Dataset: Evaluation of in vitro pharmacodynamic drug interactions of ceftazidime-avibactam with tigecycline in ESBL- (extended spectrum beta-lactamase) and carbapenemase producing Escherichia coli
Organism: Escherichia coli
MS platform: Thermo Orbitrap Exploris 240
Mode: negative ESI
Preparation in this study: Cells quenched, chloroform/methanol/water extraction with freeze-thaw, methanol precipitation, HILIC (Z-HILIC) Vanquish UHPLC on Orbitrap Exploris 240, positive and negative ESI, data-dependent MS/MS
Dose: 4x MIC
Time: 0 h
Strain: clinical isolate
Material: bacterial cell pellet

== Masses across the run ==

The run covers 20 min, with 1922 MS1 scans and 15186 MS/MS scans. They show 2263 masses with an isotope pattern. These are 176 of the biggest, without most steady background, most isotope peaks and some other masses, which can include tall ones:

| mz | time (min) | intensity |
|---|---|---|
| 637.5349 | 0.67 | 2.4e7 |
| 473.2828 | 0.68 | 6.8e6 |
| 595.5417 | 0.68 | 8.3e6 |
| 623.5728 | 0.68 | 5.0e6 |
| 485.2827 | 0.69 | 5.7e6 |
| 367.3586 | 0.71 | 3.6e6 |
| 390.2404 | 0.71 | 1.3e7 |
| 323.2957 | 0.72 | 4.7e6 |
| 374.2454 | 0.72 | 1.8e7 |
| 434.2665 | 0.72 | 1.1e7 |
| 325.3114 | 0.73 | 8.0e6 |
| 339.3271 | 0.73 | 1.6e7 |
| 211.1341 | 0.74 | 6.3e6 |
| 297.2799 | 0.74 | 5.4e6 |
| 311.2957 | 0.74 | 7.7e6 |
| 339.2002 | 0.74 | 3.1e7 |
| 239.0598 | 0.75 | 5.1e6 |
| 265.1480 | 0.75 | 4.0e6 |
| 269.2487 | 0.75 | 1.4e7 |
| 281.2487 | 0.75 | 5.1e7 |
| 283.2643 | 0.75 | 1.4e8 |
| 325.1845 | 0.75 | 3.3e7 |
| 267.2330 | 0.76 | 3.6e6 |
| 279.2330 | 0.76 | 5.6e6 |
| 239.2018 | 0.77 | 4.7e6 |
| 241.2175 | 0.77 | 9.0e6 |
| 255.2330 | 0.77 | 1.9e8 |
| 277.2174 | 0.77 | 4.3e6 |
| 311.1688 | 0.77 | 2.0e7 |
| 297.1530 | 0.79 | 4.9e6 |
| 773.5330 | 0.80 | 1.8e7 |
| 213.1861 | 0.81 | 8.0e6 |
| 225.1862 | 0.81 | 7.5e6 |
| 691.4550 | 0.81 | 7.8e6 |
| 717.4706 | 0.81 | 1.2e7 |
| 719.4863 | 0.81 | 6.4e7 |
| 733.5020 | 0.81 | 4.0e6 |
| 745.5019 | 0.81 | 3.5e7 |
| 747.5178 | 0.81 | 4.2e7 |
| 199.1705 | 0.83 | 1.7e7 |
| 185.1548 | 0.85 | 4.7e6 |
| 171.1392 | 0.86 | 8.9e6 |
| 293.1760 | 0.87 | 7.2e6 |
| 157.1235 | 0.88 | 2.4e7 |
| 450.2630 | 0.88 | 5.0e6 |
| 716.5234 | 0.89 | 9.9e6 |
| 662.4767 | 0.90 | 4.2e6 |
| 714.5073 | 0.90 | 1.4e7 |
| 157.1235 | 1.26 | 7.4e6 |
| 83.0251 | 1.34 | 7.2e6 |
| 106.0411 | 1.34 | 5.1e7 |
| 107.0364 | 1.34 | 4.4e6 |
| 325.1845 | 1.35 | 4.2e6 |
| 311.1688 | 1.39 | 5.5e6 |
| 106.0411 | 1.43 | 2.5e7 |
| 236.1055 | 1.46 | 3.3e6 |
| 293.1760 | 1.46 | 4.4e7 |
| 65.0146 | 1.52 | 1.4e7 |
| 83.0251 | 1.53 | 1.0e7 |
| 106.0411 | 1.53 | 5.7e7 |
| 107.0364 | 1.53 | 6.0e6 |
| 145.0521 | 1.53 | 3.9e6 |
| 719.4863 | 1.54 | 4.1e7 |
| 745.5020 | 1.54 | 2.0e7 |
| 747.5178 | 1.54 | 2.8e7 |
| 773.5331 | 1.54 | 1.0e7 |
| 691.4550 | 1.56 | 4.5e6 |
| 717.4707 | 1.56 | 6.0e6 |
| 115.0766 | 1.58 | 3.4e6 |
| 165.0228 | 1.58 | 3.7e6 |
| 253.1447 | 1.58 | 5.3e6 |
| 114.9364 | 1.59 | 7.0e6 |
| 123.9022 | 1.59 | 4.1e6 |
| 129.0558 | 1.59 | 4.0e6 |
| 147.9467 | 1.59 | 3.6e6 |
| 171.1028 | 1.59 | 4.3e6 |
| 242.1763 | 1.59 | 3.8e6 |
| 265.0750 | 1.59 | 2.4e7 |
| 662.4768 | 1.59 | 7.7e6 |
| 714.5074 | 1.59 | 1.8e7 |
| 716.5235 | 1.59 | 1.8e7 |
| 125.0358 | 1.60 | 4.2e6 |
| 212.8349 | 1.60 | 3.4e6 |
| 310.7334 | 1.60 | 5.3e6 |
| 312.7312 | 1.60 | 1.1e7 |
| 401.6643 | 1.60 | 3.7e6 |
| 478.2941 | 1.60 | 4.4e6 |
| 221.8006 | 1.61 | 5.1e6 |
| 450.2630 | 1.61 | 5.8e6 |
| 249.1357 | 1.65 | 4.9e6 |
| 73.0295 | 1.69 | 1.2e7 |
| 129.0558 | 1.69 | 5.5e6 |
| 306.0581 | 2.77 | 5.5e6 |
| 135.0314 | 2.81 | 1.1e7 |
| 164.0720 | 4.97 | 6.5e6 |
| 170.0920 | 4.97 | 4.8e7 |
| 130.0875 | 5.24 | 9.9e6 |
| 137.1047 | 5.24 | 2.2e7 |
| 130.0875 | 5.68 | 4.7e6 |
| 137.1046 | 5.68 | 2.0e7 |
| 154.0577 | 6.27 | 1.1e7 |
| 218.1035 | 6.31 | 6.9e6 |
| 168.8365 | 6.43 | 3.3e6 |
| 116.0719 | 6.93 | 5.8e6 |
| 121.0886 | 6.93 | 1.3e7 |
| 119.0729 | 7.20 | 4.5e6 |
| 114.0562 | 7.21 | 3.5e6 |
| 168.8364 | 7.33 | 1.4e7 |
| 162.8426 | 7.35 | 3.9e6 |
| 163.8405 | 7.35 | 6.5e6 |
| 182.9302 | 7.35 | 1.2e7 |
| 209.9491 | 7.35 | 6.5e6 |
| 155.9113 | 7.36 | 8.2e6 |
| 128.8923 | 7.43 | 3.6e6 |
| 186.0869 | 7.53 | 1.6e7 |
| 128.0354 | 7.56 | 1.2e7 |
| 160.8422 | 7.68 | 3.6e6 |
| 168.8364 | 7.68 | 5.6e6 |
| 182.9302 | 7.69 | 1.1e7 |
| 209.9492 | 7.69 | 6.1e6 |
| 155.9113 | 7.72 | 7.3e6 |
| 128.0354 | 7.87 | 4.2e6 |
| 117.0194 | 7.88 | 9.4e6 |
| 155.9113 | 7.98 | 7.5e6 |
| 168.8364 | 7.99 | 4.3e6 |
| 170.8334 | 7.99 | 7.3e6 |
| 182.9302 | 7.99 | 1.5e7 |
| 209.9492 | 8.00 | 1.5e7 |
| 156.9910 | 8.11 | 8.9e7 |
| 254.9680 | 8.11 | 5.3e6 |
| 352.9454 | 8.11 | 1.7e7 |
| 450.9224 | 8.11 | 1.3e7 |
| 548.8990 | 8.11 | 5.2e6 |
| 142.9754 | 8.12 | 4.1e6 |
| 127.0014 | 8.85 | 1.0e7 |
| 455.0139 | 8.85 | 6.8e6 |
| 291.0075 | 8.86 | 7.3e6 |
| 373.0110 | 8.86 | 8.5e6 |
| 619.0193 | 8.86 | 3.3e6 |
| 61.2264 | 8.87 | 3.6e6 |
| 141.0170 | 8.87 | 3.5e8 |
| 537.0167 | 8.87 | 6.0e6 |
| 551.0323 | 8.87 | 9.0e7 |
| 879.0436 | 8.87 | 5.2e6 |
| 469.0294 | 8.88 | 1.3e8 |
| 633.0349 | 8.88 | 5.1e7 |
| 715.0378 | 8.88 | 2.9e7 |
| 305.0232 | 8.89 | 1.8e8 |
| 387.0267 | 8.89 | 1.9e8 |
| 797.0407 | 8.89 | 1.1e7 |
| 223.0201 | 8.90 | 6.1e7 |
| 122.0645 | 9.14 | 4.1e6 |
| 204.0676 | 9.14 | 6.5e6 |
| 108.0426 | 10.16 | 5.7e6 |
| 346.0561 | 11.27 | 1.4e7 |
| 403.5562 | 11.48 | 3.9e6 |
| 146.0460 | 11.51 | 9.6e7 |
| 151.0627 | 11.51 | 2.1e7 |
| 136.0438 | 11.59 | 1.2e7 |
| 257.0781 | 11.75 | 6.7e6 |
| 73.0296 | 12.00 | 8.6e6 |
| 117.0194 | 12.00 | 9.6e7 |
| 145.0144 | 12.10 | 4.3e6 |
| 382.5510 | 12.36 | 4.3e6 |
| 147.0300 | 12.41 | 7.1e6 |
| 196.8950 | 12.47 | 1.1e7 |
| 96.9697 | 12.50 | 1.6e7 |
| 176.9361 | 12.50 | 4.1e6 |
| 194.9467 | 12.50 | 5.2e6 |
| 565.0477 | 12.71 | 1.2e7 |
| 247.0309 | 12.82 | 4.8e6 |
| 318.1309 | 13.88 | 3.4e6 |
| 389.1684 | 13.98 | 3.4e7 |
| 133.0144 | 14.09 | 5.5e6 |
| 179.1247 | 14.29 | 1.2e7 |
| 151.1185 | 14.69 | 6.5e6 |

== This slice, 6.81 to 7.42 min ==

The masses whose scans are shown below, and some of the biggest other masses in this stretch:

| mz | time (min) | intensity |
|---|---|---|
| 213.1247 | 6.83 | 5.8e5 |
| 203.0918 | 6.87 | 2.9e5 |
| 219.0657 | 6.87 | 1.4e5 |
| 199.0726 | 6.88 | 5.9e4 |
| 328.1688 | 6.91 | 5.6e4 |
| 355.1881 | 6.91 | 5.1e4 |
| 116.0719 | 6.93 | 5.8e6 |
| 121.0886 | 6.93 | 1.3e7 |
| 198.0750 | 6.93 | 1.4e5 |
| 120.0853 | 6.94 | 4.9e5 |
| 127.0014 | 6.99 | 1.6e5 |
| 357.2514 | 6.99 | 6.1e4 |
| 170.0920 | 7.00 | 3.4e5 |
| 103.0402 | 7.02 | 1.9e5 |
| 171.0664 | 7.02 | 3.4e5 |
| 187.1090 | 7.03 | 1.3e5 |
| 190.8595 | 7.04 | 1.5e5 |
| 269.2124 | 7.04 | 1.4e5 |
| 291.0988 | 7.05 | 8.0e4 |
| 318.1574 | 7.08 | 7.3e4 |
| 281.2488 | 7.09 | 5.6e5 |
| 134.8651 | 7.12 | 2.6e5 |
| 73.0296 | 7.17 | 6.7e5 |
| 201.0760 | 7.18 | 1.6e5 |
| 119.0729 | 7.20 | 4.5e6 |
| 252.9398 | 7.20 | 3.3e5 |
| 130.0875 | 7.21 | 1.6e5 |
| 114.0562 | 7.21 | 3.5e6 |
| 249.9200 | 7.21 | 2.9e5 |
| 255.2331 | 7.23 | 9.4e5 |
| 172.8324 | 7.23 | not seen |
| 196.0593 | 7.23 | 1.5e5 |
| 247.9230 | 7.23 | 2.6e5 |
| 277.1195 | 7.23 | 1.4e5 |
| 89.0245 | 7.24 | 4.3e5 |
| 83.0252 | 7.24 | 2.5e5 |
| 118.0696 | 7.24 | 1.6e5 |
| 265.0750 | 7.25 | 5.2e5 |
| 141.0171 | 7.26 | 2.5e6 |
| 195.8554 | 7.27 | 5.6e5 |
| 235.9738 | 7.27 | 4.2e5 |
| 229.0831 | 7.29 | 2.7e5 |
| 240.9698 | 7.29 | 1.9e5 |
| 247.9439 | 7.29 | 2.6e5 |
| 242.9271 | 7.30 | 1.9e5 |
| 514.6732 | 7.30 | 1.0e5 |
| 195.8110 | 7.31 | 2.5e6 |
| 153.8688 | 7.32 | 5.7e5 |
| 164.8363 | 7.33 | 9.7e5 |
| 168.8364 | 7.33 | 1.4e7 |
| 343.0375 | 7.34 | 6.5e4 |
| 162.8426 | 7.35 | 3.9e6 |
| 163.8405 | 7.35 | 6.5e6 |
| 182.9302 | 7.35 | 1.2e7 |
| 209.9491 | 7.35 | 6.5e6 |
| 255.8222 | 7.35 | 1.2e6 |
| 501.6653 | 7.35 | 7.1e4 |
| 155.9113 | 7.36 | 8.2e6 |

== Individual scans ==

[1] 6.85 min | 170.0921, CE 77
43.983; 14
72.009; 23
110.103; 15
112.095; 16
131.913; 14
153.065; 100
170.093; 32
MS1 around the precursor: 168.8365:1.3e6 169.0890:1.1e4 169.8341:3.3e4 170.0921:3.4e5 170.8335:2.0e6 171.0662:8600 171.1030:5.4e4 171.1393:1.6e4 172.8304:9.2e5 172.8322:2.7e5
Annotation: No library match. Formula: undetermined. Precursor loses NH3 to 153.065.

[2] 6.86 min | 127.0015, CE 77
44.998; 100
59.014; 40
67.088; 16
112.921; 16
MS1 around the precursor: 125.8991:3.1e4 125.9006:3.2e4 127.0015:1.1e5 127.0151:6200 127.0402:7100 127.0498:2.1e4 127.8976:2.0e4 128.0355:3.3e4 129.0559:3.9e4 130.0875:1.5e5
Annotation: Likely salt cluster ion: C3H4O4Na-. (p = 0.97)

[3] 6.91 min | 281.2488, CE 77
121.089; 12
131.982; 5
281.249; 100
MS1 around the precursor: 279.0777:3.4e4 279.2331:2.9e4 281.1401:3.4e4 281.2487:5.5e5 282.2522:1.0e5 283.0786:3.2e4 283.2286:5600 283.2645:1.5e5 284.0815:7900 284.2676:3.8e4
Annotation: Ion formula C18H33O2-; adduct and structure open. A better scan would help confirm this.

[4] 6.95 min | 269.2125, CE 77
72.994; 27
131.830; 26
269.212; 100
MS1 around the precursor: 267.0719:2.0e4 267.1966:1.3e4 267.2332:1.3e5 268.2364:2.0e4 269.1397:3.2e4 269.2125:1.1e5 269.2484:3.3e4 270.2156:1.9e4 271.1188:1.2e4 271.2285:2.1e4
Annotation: Ion formula C16H29O3-; adduct and structure open. A better scan would help confirm this. (p = 0.91).
Annotated peaks:
  269.212 C16H29O3- (precursor)
  72.994 C2HO3-

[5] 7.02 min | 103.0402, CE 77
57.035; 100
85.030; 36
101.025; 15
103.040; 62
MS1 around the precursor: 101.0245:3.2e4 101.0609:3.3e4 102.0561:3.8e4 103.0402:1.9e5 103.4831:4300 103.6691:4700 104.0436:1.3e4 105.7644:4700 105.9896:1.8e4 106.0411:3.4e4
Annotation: Ion formula C4H7O3-; adduct and structure open. (p = 1.00).
Annotated peaks:
  103.040 C4H7O3- (precursor)
  85.030 C4H5O2- (loss of H2O)
  57.035 C3H5O- (loss of CH2O2)

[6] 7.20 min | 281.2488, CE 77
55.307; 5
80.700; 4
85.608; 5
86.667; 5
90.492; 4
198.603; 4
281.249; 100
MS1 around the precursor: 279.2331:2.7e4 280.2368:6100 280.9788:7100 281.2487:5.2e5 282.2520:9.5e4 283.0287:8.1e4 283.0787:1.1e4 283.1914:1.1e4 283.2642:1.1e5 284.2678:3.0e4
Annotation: Ion formula C18H33O2-; adduct and structure open. A better scan would help confirm this.

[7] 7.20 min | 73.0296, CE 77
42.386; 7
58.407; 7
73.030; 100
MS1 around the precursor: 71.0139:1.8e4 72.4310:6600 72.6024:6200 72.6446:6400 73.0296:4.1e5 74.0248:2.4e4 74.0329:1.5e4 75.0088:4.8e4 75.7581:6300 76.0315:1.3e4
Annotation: Ion formula C3H5O2-; adduct and structure open. A better scan would help confirm this.

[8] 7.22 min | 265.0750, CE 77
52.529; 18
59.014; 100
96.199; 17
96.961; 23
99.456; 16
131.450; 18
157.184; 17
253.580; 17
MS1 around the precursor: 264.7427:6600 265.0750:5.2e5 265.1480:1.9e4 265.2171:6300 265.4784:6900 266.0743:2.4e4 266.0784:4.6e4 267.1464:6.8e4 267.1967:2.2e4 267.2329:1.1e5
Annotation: Ion formula probably C10H17O6S-. (p = 0.83).
Annotated peaks:
  96.961 HO4S-
  59.014 C2H3O2-

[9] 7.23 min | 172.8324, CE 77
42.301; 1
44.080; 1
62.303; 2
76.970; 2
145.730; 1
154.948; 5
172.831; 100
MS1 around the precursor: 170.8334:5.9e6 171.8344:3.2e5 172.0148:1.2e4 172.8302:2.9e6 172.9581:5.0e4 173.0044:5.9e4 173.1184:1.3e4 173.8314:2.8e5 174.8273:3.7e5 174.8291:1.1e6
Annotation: Likely inorganic or metal-containing ion. A better scan would help confirm this. (p = 0.78)

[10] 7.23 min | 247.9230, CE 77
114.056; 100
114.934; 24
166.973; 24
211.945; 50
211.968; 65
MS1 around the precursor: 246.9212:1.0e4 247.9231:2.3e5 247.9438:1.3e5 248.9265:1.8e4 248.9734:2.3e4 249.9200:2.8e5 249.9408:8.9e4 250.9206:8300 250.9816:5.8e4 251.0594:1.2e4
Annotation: Likely inorganic or metal-containing ion. A better scan would help confirm this. (p = 0.78)

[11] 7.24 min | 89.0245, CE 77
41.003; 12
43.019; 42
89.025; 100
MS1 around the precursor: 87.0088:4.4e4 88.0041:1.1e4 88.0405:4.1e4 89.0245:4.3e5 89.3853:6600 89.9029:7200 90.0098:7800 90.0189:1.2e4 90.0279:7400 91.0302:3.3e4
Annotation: Ion formula C3H5O3-; adduct and structure open. (p = 1.00).
Annotated peaks:
  89.025 C3H5O3- (precursor)
  43.019 C2H3O- (loss of CH2O2)
  41.003 C2HO- (loss of CH4O2)

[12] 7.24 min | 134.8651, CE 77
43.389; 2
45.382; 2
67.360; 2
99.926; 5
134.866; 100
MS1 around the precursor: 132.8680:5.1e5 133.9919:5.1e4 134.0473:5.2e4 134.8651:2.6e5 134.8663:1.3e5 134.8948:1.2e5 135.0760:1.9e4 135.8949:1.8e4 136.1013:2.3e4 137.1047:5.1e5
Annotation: Likely inorganic or metal-containing ion. A better scan would help confirm this. (p = 0.78) The spectrum may be mixed.

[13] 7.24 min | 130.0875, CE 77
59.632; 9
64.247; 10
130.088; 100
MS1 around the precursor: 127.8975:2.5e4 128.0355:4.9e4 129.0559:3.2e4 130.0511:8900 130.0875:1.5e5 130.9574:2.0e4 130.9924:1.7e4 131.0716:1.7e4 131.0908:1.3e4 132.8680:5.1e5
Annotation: Ion formula probably C6H12NO2-. A better scan would help confirm this.

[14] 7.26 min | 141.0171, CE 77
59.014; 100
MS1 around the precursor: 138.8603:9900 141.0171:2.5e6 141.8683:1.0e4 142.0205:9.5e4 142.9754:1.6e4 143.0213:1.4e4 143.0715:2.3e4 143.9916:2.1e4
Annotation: Likely salt cluster ion: C4H6O4Na-. A better scan would help confirm this. (p = 0.95)

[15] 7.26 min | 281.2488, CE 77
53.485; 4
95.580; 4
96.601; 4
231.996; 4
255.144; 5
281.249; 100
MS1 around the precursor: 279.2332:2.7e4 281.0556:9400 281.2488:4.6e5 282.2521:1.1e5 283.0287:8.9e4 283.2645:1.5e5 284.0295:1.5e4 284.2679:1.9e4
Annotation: Ion formula C18H33O2-; adduct and structure open. A better scan would help confirm this.

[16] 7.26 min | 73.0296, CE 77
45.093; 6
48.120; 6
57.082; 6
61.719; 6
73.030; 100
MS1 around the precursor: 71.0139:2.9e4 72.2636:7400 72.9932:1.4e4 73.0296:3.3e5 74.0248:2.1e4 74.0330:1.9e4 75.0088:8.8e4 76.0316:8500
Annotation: Ion formula C3H5O2-; adduct and structure open. A better scan would help confirm this.

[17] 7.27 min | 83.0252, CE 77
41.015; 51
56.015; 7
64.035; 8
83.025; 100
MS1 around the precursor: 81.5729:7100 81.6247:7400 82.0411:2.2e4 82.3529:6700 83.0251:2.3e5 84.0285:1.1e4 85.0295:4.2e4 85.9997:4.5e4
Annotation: Likely formula C3H4N2O ([M-H]-, ion C3H3N2O-). (p = 0.74).
Candidates for C3H4N2O [M-H]-, with the chance of each:
  2-(hydroxyamino)prop-2-enenitrile, C=C(C#N)NO, p=0.26
  N-cyanoacetamide, CC(=O)NC#N, p=0.05
  something else, p=0.69

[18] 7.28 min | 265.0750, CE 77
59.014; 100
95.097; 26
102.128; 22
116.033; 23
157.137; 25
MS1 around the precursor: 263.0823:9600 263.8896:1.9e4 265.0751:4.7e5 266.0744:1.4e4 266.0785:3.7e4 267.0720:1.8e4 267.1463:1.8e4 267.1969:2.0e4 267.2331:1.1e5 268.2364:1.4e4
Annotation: Likely formula C10H18O6S ([M-H]-, ion C10H17O6S-). A better scan would help confirm this. (p = 0.73).
Annotated peaks:
  59.014 C2H3O2-

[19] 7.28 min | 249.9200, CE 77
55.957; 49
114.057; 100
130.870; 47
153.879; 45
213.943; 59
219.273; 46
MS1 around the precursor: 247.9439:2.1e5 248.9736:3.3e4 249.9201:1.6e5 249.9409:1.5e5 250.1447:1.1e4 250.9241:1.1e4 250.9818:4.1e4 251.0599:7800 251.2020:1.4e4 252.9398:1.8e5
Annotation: Likely inorganic or metal-containing ion. (p = 0.65)

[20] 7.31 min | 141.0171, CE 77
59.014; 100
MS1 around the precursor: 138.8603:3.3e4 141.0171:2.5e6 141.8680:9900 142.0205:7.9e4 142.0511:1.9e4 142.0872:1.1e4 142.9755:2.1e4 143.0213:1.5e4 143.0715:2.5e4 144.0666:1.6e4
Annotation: Likely salt cluster ion: C4H6O4Na-. A better scan would help confirm this. (p = 0.95)

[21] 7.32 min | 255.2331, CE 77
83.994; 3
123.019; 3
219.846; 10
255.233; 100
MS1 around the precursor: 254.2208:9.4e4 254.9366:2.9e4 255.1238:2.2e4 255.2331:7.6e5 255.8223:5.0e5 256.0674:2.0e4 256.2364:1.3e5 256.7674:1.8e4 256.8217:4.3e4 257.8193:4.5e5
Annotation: Ion formula C16H31O2-; adduct and structure open.

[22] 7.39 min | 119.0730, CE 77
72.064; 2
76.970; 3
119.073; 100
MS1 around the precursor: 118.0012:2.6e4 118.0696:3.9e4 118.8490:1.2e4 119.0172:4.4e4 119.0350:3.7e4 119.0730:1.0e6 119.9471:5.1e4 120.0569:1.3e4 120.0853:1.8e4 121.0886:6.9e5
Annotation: Likely inorganic or metal-containing ion. A better scan would help confirm this. (p = 0.78)

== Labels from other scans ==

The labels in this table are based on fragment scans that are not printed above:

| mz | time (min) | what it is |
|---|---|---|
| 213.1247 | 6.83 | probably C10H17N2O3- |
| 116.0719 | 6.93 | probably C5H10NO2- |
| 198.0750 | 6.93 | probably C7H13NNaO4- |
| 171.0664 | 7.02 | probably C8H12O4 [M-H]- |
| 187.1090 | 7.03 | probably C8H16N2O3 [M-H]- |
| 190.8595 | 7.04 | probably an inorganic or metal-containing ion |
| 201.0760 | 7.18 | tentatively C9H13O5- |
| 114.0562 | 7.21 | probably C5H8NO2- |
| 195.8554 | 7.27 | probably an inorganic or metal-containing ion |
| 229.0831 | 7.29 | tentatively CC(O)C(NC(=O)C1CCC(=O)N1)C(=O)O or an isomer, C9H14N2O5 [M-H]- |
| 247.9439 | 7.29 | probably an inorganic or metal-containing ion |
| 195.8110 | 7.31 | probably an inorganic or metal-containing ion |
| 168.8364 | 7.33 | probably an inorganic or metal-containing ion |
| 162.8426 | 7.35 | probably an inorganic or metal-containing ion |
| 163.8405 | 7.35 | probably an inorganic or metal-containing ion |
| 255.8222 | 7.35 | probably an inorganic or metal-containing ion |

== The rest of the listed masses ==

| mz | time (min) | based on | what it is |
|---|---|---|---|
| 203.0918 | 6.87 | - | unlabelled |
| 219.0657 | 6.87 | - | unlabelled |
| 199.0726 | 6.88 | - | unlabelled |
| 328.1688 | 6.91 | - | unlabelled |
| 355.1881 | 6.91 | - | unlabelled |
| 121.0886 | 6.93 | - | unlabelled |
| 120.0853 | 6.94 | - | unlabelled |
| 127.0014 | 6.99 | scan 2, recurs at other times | probably a salt cluster ion (perhaps background, or a peak's tail) |
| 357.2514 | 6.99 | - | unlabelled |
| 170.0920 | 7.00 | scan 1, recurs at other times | unlabelled (perhaps background, or a peak's tail) |
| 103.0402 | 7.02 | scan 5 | C4H7O3- |
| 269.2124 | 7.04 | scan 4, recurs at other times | probably C16H29O3- (perhaps background, or a peak's tail) |
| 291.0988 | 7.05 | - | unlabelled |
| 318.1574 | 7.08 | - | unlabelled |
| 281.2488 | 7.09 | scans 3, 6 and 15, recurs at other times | probably C18H33O2- (perhaps background, or a peak's tail) |
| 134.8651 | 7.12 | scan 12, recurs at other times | probably an inorganic or metal-containing ion (perhaps background, or a peak's tail) |
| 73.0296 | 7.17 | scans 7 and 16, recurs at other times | probably C3H5O2- (perhaps background, or a peak's tail) |
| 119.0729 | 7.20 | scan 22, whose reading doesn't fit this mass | unlabelled |
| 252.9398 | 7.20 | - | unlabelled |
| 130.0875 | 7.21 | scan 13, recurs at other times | tentatively C6H12NO2- (perhaps background, or a peak's tail) |
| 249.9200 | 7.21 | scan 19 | probably an inorganic or metal-containing ion |
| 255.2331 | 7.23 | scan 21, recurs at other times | probably C16H31O2- (perhaps background, or a peak's tail) |
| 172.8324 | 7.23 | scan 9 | probably an inorganic or metal-containing ion (not in the survey scan, so doubtful) |
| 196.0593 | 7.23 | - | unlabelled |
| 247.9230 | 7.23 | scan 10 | probably an inorganic or metal-containing ion |
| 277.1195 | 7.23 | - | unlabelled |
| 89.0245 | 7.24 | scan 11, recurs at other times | C3H5O3- (perhaps background, or a peak's tail) |
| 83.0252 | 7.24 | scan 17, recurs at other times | probably C3H4N2O [M-H]- (perhaps background, or a peak's tail) |
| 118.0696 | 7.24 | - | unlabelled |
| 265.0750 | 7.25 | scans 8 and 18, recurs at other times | probably C10H18O6S [M-H]- (perhaps background, or a peak's tail) |
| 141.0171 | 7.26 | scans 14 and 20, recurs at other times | probably a salt cluster ion (perhaps background, or a peak's tail) |
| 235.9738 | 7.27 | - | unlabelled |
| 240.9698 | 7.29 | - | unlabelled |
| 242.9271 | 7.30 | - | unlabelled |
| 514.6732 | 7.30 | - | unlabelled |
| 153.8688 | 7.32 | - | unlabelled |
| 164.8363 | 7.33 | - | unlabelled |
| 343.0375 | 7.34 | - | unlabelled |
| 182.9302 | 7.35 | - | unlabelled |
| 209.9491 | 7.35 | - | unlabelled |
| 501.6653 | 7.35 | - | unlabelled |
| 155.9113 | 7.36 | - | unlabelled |